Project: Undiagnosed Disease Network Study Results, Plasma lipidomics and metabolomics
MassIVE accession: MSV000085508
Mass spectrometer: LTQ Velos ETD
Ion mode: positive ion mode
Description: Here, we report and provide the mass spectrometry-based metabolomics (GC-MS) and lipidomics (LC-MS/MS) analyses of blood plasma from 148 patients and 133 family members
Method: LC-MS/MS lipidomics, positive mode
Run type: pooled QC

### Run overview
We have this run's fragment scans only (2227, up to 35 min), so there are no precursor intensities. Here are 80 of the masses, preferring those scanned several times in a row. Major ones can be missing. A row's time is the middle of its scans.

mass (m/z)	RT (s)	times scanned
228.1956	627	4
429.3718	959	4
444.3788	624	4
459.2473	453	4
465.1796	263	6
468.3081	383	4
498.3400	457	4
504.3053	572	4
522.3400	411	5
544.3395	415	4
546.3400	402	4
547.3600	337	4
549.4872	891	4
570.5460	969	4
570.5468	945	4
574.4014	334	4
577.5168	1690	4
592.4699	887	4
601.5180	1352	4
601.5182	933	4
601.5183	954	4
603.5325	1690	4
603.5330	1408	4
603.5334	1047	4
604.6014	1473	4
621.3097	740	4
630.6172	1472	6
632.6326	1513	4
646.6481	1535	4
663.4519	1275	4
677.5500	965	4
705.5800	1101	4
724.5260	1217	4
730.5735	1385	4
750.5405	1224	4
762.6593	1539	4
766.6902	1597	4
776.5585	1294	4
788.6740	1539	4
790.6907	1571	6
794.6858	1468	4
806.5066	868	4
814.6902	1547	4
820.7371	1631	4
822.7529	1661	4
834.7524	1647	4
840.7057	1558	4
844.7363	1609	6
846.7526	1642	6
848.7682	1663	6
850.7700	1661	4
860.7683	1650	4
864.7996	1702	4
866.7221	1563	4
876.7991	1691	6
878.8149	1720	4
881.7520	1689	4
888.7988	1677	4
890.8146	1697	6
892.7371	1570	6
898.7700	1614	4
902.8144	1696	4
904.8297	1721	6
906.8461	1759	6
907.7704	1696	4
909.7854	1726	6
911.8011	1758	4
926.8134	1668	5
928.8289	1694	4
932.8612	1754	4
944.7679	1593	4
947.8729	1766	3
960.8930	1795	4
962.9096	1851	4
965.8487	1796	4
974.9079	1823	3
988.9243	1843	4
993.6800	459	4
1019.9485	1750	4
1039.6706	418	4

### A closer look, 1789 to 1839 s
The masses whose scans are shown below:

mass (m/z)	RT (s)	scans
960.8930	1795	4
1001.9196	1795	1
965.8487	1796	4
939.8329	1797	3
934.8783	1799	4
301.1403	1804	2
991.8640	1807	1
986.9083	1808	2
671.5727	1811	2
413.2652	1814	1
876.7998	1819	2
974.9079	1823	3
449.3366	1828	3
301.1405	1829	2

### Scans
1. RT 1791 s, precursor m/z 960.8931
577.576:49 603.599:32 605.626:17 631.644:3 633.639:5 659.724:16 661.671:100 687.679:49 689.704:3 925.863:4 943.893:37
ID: Best ion formula, uncertain: C61H118NO6+. This scan alone may not settle the call.

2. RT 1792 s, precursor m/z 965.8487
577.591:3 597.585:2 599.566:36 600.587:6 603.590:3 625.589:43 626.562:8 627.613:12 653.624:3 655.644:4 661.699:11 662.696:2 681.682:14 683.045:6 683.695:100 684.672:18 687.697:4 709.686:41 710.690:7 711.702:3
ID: The ion is C61H114NaO6+. This scan alone may not settle the call.

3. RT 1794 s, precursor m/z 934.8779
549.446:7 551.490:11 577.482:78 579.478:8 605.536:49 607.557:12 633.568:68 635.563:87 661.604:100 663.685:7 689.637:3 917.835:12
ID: Best ion formula, uncertain: C59H116NO6+.
Fragment ions: 605.536: C38H71NO4+•; 633.568: C40H75NO4+•; 635.563: C40H75O5+

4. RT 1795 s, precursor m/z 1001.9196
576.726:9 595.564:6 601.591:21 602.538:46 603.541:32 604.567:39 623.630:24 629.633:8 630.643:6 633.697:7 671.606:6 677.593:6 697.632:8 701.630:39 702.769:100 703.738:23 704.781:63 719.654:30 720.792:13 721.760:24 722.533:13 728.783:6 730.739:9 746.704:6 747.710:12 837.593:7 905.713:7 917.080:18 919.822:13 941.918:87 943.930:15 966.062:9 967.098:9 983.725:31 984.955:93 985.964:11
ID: Best ion formula, uncertain: C63H121N2O6+. Another ion of the same compound would help confirm this.

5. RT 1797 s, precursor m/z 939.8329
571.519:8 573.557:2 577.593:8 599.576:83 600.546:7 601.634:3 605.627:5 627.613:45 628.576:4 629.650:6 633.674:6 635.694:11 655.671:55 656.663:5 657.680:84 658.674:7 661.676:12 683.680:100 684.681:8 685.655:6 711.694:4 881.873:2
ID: Best ion formula, uncertain: C61H111O6+. This scan alone may not settle the call.

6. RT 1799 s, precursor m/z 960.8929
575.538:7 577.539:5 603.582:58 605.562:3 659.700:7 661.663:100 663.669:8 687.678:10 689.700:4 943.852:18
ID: Best ion formula, uncertain: C61H118NO6+. This scan alone may not settle the call.

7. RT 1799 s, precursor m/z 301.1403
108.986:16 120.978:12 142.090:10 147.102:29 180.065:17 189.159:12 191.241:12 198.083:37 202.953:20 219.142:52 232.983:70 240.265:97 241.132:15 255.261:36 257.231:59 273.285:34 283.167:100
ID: Best ion formula, uncertain: C16H22NaO4+. This scan alone may not settle the call. Much of the strong signal is not assigned to this ion.

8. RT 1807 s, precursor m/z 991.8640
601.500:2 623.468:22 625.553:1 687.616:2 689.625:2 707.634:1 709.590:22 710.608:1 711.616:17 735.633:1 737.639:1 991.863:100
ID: The ion is C63H116NaO6+. Another ion of the same compound would help confirm this.

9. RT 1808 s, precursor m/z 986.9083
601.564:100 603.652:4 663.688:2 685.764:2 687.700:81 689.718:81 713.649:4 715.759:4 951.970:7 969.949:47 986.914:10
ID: Best ion formula, uncertain: C63H120NO6+. This scan alone may not settle the call.
Fragment ions: 687.700: C47H91O2+; 689.718: C47H93O2+; 986.914: C63H120NO6+ (precursor)

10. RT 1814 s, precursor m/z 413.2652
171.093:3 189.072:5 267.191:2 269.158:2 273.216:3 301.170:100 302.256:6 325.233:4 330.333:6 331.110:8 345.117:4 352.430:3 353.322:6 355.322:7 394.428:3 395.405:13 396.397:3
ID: Best ion formula, uncertain: C24H38NaO4+. This scan alone may not settle the call. Much of the strong signal is not assigned to this ion.

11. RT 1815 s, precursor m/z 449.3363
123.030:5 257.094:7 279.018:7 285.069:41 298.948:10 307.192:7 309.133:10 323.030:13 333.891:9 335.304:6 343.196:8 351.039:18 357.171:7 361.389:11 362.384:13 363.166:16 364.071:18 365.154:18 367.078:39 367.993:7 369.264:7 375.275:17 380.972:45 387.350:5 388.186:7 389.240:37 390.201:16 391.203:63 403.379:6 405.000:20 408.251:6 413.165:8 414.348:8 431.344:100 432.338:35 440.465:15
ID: Best ion formula, uncertain: C26H45N2O4+. This scan alone may not settle the call. Much of the strong signal is not assigned to this ion.

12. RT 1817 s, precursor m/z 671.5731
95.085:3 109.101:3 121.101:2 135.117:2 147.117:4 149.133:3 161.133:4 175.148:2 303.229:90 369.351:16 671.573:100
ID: A weak lead: CE 18:2, C45H76O2, [M+Na]+.
Fragment ions: 147.117: C11H15+; 161.133: C12H17+; 303.229: C18H32NaO2+; 369.351: C27H45+; 671.573: C45H76NaO2+ (precursor)

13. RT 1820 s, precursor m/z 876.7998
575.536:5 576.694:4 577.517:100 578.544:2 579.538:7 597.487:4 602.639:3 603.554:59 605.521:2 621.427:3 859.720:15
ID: Best ion formula, uncertain: C55H106NO6+.
Fragment ions: 577.517: C37H69O4+; 603.554: C36H75O6+

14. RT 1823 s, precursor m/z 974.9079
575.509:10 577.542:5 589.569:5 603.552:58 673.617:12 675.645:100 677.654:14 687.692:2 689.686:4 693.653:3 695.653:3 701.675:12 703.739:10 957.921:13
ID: The ion is C62H120NO6+.

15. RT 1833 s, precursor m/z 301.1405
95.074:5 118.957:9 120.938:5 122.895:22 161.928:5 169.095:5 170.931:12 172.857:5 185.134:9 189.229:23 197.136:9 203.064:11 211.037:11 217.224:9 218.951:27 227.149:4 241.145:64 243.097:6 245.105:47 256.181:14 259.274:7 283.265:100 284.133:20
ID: Best ion formula, uncertain: C16H22NaO4+. This scan alone may not settle the call. Much of the strong signal is not assigned to this ion.

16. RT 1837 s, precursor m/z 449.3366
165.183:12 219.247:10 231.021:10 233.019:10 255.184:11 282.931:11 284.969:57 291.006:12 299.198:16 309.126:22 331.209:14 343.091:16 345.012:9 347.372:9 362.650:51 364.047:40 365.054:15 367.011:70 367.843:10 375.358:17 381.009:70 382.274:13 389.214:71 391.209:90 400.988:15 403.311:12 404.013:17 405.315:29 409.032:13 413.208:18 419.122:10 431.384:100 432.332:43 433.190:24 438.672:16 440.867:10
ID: Best ion formula, uncertain: C26H45N2O4+. This scan alone may not settle the call. Much of the strong signal is not assigned to this ion.

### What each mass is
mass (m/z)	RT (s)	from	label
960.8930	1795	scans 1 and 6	tentatively C61H118NO6+
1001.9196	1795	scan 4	tentatively C63H121N2O6+
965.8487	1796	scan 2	probably C61H114NaO6+
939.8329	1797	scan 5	tentatively C61H111O6+
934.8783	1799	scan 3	tentatively C59H116NO6+
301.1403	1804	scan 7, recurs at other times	tentatively C16H22NaO4+ (the spectrum may be mixed) (perhaps background, or a peak's tail)
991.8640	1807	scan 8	probably C63H116NaO6+
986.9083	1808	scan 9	tentatively C63H120NO6+
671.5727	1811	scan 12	tentatively CE 18:2, C45H76O2 [M+Na]+
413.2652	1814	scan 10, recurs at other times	tentatively C24H38NaO4+ (the spectrum may be mixed) (perhaps background, or a peak's tail)
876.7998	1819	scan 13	tentatively C55H106NO6+
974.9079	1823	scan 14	probably C62H120NO6+
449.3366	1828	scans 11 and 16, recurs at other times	tentatively C26H45N2O4+ (the spectrum may be mixed) (perhaps background, or a peak's tail)
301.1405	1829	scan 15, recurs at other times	tentatively C16H22NaO4+ (the spectrum may be mixed) (perhaps background, or a peak's tail)